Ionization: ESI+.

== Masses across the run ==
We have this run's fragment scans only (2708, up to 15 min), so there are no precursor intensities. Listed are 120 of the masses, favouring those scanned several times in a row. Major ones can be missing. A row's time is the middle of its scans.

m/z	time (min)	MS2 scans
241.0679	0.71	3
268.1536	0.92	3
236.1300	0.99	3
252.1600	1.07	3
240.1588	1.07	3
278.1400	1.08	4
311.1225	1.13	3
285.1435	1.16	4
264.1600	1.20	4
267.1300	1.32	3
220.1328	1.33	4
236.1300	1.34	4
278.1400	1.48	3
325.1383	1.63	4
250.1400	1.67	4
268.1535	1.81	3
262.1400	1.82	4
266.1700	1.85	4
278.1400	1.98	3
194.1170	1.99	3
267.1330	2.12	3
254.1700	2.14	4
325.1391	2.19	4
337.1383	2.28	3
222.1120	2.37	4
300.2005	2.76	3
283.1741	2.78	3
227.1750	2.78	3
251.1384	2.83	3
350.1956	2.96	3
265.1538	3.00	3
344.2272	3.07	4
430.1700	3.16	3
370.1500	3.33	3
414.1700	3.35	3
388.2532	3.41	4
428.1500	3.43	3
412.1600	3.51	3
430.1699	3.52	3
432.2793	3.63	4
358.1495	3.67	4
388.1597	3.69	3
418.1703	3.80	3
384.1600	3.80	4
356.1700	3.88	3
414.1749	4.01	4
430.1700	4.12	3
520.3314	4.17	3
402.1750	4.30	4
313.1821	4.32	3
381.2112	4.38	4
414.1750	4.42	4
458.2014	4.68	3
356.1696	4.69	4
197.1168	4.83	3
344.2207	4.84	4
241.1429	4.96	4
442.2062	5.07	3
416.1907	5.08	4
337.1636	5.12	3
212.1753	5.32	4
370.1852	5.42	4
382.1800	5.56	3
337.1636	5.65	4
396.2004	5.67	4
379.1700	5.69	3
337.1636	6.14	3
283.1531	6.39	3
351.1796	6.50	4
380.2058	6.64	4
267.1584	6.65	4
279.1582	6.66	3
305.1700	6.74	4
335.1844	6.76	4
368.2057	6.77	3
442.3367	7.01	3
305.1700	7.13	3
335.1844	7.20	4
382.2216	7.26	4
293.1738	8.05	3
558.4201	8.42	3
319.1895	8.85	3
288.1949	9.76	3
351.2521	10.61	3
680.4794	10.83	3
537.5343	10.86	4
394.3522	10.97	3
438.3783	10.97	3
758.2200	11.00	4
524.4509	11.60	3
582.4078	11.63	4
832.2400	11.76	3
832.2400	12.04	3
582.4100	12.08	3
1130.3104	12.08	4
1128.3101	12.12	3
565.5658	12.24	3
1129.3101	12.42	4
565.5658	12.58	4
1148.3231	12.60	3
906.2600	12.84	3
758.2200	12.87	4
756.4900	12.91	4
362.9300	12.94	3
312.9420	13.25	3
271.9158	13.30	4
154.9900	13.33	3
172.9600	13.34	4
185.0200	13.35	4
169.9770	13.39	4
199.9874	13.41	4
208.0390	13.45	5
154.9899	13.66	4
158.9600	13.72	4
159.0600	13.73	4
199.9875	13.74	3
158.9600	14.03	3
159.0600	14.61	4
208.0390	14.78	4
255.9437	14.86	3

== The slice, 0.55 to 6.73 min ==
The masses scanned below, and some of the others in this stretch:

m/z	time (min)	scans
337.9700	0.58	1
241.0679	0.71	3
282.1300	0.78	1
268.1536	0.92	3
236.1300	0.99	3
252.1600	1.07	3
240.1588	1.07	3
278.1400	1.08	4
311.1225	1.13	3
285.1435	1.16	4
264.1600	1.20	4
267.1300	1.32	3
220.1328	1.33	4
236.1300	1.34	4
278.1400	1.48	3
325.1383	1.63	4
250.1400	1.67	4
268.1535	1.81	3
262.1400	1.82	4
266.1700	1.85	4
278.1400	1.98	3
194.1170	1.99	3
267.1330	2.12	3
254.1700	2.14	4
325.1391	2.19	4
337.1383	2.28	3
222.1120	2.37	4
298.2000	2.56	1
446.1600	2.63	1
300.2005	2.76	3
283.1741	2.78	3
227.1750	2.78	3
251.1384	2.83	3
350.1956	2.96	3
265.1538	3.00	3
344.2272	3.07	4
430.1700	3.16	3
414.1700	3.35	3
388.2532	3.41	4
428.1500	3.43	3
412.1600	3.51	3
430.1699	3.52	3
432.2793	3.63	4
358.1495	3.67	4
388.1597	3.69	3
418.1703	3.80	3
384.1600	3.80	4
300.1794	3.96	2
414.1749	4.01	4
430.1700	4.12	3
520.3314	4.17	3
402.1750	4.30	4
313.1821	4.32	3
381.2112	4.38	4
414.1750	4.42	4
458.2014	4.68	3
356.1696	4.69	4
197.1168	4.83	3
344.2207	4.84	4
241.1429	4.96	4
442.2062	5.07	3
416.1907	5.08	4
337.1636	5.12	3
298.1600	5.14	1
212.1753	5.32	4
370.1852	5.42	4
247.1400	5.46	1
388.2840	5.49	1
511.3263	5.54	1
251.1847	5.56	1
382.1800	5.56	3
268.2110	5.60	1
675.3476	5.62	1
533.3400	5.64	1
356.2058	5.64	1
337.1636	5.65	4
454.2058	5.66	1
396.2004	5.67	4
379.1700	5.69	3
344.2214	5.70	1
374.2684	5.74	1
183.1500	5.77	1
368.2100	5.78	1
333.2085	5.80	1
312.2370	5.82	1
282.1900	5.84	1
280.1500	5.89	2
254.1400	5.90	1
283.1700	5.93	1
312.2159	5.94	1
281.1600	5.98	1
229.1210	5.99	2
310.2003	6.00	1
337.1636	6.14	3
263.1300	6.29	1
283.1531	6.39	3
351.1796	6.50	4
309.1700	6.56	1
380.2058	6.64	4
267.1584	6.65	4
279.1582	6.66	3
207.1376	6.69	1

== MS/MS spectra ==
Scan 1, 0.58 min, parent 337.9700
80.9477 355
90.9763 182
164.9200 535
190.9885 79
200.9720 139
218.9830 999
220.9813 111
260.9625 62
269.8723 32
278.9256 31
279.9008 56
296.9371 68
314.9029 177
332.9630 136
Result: Likely inorganic or metal-containing ion. Confidence 0.80.

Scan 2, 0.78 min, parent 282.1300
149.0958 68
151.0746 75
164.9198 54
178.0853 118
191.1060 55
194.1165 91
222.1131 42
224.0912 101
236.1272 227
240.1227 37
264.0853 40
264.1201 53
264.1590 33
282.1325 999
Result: Tentative composition C14H20NO5+. Confidence 0.80.
Peaks: 282.1325: C14H20NO5+ precursor; 240.1227: C12H18NO4+; 236.1272: C13H18NO3+; 224.0912: C11H14NO4+; 194.1165: C11H16NO2+; 191.1060: C12H15O2+; 178.0853: C10H12NO2+; 151.0746: C9H11O2+; 149.0958: C10H13O+

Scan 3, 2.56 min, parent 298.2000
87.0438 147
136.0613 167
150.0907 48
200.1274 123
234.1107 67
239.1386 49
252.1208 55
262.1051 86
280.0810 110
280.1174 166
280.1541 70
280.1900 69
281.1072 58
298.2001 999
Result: Tentative composition C16H28NO4+. Another ion of the same compound would help confirm this.

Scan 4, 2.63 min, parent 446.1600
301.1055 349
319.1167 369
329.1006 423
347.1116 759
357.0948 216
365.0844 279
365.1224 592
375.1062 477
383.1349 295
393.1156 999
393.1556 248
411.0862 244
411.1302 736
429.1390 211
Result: No formula scored well. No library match.

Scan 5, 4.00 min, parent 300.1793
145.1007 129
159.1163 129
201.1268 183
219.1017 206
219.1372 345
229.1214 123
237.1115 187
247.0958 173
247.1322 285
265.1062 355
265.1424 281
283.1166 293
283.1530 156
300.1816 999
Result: Neutral losses: NH3 to 283.1530, H2O + NH3 to 265.1424. Small ions: 159.1163 C12H15+. No formula scored well. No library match.

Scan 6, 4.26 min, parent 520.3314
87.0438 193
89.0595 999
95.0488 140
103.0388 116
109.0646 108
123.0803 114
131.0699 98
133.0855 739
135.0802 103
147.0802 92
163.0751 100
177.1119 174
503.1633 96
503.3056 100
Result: [M+NH4]+ of C22H46O12, probably undecaethylene glycol, OCCOCCOCCOCCOCCOCCOCCOCCOCCOCCOCCO. Confidence 0.83.
Peaks: 503.3056: C22H47O12+; 177.1119: C8H17O4+ from *CCOCCOCCOCCO; 163.0751: C10H11O2+; 147.0802: C10H11O+; 135.0802: C9H11O+; 131.0699: C6H11O3+; 123.0803: C8H11O+; 109.0646: C7H9O+; 103.0388: C4H7O3+; 95.0488: C6H7O+; 89.0595: C4H9O2+ from *CCOCCO; 87.0438: C4H7O2+
Candidates for C22H46O12 [M+NH4]+, with the chance of each: undecaethylene glycol, OCCOCCOCCOCCOCCOCCOCCOCCOCCOCCOCCO, p=83%; something else, p=17%

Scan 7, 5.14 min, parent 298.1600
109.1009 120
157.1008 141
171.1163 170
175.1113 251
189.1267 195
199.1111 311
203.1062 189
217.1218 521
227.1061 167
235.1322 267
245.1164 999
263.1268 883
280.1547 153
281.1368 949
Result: Small ions: 171.1163 C13H15+, 157.1008 C12H13+, 109.1009 C8H13+. No formula scored well. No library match.

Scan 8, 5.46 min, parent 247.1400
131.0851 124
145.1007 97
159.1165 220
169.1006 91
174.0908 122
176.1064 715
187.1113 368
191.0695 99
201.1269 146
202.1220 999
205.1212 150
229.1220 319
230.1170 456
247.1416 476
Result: No formula scored well. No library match.

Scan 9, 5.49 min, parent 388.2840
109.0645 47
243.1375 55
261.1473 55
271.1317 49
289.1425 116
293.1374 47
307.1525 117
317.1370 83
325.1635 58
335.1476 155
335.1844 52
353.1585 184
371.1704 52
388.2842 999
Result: Tentative composition C24H38NO3+. The call may need more than this one scan.

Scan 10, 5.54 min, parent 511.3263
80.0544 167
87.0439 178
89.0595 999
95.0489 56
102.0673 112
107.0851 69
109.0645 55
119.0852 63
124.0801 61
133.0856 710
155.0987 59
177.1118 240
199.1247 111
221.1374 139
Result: Small ions: 119.0852 C9H11+, 109.0645 C7H9O+, 107.0851 C8H11+, 95.0489 C6H7O+, 89.0595 C4H9O2+, 87.0439 C4H7O2+. Tentative formulas, best first: C28H47O8+ 0.44. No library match.

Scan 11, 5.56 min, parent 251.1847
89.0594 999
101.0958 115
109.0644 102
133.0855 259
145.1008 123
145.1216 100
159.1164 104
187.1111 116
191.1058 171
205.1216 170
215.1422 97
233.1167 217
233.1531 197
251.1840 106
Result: Tentatively Tetraethyleneglycol monobutyl ether, CCCCOCCOCCOCCOCCO or a related isomer (C12H26O5, [M+H]+). Confidence 0.57.
Peaks: 251.1840: C12H27O5+ precursor; 145.1216: C8H17O2+; 109.0644: C7H9O+; 101.0958: C6H13O+; 89.0594: C4H9O2+
Candidates for C12H26O5 [M+H]+, with the chance of each: Tetraethyleneglycol monobutyl ether, CCCCOCCOCCOCCOCCO, p=41%; something else, p=59%

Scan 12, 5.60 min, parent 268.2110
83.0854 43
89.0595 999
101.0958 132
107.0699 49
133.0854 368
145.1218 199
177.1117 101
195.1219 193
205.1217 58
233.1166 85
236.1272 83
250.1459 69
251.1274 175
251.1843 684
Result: Elutes with scan 11, and the two masses fit one molecule, C12H26O5, as [M+H]+ there and [M+NH4]+ here. Tentatively Tetraethyleneglycol monobutyl ether, CCCCOCCOCCOCCOCCO (C12H26O5, [M+NH4]+). Confidence 0.68.
Peaks: 251.1843: C12H27O5+; 195.1219: C8H19O5+; 145.1218: C8H17O2+; 107.0699: C4H11O3+; 101.0958: C6H13O+; 89.0595: C4H9O2+; 83.0854: C6H11+
Candidates for C12H26O5 [M+NH4]+, with the chance of each: Tetraethyleneglycol monobutyl ether, CCCCOCCOCCOCCOCCO, p=68%; something else, p=32%

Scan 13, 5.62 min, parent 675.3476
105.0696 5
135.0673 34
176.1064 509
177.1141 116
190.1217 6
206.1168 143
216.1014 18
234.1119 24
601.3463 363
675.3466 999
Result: Neutral losses: C2H2O3 to 601.3463. Tentative formulas, best first: C35H51N2O11+ 0.25. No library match.

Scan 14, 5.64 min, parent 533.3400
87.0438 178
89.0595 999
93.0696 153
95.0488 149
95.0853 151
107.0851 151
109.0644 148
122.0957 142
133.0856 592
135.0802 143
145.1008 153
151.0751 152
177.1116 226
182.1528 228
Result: Small ions: 151.0751 C9H11O2+, 135.0802 C9H11O+, 122.0957 C8H12N+, 109.0644 C7H9O+, 107.0851 C8H11+, 95.0853 C7H11+, 95.0488 C6H7O+, 93.0696 C7H9+, 89.0595 C4H9O2+, 87.0438 C4H7O2+. No formula scored well. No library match.

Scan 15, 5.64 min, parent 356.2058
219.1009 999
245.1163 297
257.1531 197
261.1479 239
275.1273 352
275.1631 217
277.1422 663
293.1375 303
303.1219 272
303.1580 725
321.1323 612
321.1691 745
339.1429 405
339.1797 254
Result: Ion C18H30NO6+, likely [M+NH4]+ of C18H26O6; structure open. Confidence 0.96.
Peaks: 339.1797: C18H27O6+; 321.1691: C18H25O5+; 303.1580: C18H23O4+; 293.1375: C16H21O5+; 277.1422: C16H21O4+; 275.1631: C17H23O3+; 275.1273: C16H19O4+; 261.1479: C16H21O3+; 257.1531: C17H21O2+; 245.1163: C15H17O3+

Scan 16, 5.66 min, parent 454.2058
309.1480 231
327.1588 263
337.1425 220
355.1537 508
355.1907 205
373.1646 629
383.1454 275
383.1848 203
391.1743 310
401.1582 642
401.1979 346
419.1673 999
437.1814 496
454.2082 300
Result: Ion C22H32NO9+, likely [M+NH4]+ of C22H28O9; structure open. A better scan would help confirm this. Confidence 0.92.
Peaks: 454.2082: C22H32NO9+ precursor; 401.1582: C22H25O7+; 391.1743: C21H27O7+; 373.1646: C21H25O6+; 355.1537: C21H23O5+; 337.1425: C21H21O4+; 327.1588: C20H23O4+; 309.1480: C20H21O3+

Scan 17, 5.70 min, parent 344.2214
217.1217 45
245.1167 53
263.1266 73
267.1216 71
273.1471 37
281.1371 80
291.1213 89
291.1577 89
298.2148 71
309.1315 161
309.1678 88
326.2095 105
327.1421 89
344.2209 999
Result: Ion C21H30NO3+, likely [M+H]+ of C21H29NO3; structure open. Confidence 0.84.
Peaks: 344.2209: C21H30NO3+ precursor; 326.2095: C21H28NO2+; 298.2148: C20H28NO+; 273.1471: C17H21O3+; 245.1167: C15H17O3+; 217.1217: C14H17O2+

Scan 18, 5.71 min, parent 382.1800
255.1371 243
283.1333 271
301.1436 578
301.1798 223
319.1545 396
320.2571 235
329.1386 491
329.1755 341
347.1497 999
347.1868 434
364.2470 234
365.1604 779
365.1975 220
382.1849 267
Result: Likely metal adduct ion. Confidence 0.60.

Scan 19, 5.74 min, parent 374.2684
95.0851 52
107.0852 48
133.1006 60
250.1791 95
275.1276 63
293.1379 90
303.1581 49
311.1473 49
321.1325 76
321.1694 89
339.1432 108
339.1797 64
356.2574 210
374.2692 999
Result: Ion C23H36NO3+, likely [M+H]+ of C23H35NO3; structure open. Confidence 0.77.
Peaks: 374.2692: C23H36NO3+ precursor; 356.2574: C23H34NO2+; 250.1791: C15H24NO2+; 107.0852: C8H11+; 95.0851: C7H11+

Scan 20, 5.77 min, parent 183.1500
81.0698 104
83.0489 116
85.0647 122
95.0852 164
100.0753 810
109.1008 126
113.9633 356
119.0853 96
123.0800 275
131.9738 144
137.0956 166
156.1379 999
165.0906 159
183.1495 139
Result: Neutral losses: HCN to 156.1379. Small ions: 156.1379 C9H18NO+, 137.0956 C9H13O+, 123.0800 C8H11O+, 109.1008 C8H13+, 100.0753 C5H10NO+, 95.0852 C7H11+, 85.0647 C5H9O+, 83.0489 C5H7O+, 81.0698 C6H9+. No formula scored well. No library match.

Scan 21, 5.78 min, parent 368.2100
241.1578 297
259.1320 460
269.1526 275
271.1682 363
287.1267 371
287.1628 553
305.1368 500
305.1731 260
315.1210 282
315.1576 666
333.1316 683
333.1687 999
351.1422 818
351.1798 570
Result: No formula scored well. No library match.

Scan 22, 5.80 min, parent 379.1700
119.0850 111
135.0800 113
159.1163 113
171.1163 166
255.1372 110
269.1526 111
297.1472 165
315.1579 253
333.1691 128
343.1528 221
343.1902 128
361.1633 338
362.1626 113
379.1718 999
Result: Probably not a sample metabolite as such: calcium adduct ion, CaC15H33NO5S+. Confidence 0.60.

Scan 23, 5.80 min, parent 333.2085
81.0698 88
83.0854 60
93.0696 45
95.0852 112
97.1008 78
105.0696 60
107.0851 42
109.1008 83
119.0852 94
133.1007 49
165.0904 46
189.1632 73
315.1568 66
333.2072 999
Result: Tentative formulas, best first: C17H33O4S+ 0.89; C20H30ClN2+ 0.10. The first would be C17H32O4S as [M+H]+. If C17H33O4S+: fragment formulas: 189.1632 C14H21+, 165.0904 C10H13O2+, 119.0852 C9H11+, 109.1008 C8H13+, 107.0851 C8H11+, 105.0696 C8H9+, 97.1008 C7H13+, 95.0852 C7H11+, 93.0696 C7H9+, 83.0854 C6H11+, 81.0698 C6H9+. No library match.

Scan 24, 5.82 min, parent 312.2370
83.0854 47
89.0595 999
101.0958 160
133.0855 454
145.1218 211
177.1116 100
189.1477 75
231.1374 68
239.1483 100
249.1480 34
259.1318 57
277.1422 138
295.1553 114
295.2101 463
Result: Tentatively 2-[2-[2-[2-(2-butoxyethoxy)ethoxy]ethoxy]ethoxy]ethanol, CCCCOCCOCCOCCOCCOCCO (C14H30O6, [M+NH4]+). Confidence 0.63.
Peaks: 295.2101: C14H31O6+; 239.1483: C10H23O6+; 145.1218: C8H17O2+; 101.0958: C6H13O+; 89.0595: C4H9O2+; 83.0854: C6H11+
Candidates for C14H30O6 [M+NH4]+, with the chance of each: 2-[2-[2-[2-(2-butoxyethoxy)ethoxy]ethoxy]ethoxy]ethanol, CCCCOCCOCCOCCOCCOCCO, p=63%; something else, p=37%

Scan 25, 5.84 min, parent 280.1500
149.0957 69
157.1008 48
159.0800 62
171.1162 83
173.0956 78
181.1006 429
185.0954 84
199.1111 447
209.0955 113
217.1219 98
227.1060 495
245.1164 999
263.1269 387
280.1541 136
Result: No formula scored well. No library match.

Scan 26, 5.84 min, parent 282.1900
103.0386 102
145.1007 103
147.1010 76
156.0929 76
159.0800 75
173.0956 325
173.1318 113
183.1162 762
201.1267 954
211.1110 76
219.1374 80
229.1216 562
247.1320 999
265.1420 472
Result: Tentative composition C12H28NO6+. Another ion of the same compound would help confirm this. Some main peaks are unassigned, so the spectrum may be mixed.

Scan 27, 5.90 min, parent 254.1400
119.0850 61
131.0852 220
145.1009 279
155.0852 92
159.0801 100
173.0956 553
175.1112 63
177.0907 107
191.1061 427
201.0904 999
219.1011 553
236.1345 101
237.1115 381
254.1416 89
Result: Small ions: 131.0852 C10H11+, 119.0850 C9H11+. No formula scored well. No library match.

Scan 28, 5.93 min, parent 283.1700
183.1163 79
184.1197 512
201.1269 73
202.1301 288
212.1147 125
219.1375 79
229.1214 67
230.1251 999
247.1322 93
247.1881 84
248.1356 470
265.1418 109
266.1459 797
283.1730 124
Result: No formula scored well. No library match.

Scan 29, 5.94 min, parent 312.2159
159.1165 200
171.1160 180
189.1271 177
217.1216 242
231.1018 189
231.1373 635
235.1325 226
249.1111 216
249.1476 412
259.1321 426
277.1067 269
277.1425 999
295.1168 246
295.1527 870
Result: No formula scored well. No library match.

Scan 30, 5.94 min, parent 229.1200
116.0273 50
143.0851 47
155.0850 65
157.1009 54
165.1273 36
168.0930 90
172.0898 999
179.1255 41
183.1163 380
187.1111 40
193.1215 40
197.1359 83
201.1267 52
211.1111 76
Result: Tentative composition C13H18NaO2+. Another ion of the same compound would help confirm this.

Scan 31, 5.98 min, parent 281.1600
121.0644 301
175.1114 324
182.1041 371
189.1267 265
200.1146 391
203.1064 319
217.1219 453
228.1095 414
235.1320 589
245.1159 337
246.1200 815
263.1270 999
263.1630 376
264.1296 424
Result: No formula scored well. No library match.

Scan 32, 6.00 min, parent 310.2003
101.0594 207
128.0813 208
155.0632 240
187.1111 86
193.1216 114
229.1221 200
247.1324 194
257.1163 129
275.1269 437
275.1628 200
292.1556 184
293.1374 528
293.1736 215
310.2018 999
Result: Tentative composition C17H28NO4+.

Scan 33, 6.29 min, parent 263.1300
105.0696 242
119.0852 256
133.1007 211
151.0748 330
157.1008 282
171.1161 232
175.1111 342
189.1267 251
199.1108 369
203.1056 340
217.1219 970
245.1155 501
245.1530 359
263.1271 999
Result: Tentative composition C15H19O4+. Confidence 0.80.
Peaks: 263.1271: C15H19O4+ precursor; 217.1219: C14H17O2+; 203.1056: C13H15O2+; 199.1108: C14H15O+; 189.1267: C13H17O+; 175.1111: C12H15O+; 171.1161: C13H15+; 157.1008: C12H13+; 151.0748: C9H11O2+; 119.0852: C9H11+; 105.0696: C8H9+

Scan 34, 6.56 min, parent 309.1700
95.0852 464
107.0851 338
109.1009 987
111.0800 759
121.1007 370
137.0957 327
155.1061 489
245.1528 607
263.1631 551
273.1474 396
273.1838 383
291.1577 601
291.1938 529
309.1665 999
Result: Neutral losses: CH2O2 + H2O to 245.1528. Tentative formulas, best first: C17H25O5+ 0.81. If C17H25O5+: fragments: 291.1577 C17H23O4+, 273.1474 C17H21O3+, 263.1631 C16H23O3+, 245.1528 C16H21O2+, 155.1061 C9H15O2+, 137.0957 C9H13O+, 111.0800 C7H11O+, 109.1009 C8H13+, 107.0851 C8H11+, 95.0852 C7H11+. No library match. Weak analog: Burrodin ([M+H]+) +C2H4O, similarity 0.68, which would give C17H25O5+.

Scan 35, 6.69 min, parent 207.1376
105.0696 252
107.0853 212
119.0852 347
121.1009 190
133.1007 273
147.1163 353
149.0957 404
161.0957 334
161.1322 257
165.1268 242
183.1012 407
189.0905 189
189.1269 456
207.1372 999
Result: Ion C13H19O2+, likely [M+H]+ of C13H18O2; structure open. Confidence 0.77.
Peaks: 207.1372: C13H19O2+ precursor; 189.1269: C13H17O+; 165.1268: C11H17O+; 161.1322: C12H17+; 161.0957: C11H13O+; 149.0957: C10H13O+; 147.1163: C11H15+; 119.0852: C9H11+; 107.0853: C8H11+; 105.0696: C8H9+
Candidates for C13H18O2 [M+H]+, with the chance of each: 4-Oxo-b-ionone, CC(=O)C=CC1=C(C)C(=O)CCC1(C)C, p=7%; CC1=CCC2(O1)C(C)=CC(=O)CC2(C)C, p=6%; 3,5,5-trimethyl-4-[(E)-3-oxobut-1-enyl]cyclohex-3-en-1-one, CC(=O)C=CC1=C(C)CC(=O)CC1(C)C, p=5%; something else, p=82%

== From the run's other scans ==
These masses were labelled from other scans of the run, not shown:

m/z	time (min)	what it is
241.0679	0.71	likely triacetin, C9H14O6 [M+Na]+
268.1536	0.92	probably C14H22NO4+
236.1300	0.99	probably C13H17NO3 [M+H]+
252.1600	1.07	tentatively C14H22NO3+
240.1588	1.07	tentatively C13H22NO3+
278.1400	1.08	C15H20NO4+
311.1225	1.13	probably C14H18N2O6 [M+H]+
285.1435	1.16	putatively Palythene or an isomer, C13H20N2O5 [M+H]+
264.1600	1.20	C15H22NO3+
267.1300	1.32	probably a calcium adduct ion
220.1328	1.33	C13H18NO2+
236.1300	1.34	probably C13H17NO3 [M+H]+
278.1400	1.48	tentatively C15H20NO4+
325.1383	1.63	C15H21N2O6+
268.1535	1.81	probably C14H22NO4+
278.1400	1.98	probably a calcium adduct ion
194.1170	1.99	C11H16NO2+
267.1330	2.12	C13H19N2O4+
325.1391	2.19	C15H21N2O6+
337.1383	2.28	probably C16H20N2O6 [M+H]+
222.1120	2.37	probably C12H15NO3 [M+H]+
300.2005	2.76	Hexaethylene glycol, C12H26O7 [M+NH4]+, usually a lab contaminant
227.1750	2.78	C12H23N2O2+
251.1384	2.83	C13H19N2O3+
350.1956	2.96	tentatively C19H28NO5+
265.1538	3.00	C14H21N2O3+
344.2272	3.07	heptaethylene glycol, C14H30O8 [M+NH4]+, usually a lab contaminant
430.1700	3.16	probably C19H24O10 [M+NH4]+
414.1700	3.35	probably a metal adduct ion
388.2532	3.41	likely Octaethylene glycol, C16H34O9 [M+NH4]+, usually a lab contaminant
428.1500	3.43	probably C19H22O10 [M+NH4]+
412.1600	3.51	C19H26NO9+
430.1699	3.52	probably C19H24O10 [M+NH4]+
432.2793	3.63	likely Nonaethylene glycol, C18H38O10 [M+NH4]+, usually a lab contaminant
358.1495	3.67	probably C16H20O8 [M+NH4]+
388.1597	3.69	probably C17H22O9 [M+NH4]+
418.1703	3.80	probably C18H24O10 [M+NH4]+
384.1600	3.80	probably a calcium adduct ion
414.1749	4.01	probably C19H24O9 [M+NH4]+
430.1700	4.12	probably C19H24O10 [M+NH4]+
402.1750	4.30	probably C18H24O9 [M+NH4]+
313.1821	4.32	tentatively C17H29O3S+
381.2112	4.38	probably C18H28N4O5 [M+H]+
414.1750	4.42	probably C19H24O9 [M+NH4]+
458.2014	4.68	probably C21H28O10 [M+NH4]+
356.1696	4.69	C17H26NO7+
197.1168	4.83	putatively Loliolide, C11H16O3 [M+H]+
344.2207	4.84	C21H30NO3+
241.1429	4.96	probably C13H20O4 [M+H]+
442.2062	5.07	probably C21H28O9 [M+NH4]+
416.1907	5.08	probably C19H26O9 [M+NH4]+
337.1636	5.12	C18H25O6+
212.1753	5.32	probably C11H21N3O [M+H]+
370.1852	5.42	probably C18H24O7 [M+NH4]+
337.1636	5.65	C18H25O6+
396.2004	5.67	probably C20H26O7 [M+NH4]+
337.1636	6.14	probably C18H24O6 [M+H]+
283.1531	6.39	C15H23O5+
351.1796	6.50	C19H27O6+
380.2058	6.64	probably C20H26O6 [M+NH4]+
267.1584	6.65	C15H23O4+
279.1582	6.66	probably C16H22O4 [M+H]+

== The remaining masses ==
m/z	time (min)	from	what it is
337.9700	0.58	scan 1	probably an inorganic or metal-containing ion
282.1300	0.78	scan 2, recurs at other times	tentatively C14H20NO5+ (perhaps background, or a peak's tail)
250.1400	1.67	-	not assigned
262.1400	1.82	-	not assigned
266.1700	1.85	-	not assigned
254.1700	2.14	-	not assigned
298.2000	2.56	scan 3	tentatively C16H28NO4+
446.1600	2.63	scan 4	not assigned
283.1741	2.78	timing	probably [M+H]+ of the molecule that gives 300.2005 (Hexaethylene glycol), usually a lab contaminant
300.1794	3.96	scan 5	not assigned
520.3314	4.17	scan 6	likely undecaethylene glycol, C22H46O12 [M+NH4]+, usually a lab contaminant
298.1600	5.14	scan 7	not assigned
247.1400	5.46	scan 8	not assigned
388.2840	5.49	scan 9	tentatively C24H38NO3+
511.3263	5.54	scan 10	not assigned
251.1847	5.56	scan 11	tentatively Tetraethyleneglycol monobutyl ether or an isomer, C12H26O5 [M+H]+, usually a lab contaminant
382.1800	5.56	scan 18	probably a metal adduct ion
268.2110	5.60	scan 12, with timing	probably [M+NH4]+ of the molecule that gives 251.1847 (tentatively Tetraethyleneglycol monobutyl ether or an isomer), usually a lab contaminant
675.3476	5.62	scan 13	not assigned
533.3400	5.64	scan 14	not assigned
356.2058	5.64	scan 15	probably C18H26O6 [M+NH4]+
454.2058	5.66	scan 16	probably C22H28O9 [M+NH4]+
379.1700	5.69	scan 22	probably a calcium adduct ion
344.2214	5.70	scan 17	probably C21H29NO3 [M+H]+
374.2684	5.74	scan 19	probably C23H35NO3 [M+H]+
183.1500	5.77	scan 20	not assigned
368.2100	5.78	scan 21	not assigned
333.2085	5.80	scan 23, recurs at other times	not assigned (perhaps background, or a peak's tail)
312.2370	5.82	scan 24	tentatively 2-[2-[2-[2-(2-butoxyethoxy)ethoxy]ethoxy]ethoxy]ethanol, C14H30O6 [M+NH4]+, usually a lab contaminant
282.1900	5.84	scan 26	tentatively C12H28NO6+ (the spectrum may be mixed)
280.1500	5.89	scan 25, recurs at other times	not assigned (perhaps background, or a peak's tail)
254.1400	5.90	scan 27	not assigned
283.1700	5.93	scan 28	not assigned
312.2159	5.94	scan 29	not assigned
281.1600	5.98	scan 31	not assigned
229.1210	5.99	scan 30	tentatively C13H18NaO2+
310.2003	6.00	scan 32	tentatively C17H28NO4+
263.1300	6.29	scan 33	tentatively C15H19O4+
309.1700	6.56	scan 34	not assigned
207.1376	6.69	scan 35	probably C13H18O2 [M+H]+

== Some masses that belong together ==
- At 2.76 min, 2 masses probably come from one molecule, Hexaethylene glycol (C12H26O7), usually a lab contaminant: 300.2005 [M+NH4]+ and 283.1741 [M+H]+.
- At 5.56 min, 2 masses probably come from one molecule, tentatively Tetraethyleneglycol monobutyl ether or an isomer (C12H26O5), usually a lab contaminant: 251.1847 [M+H]+ and 268.2110 [M+NH4]+.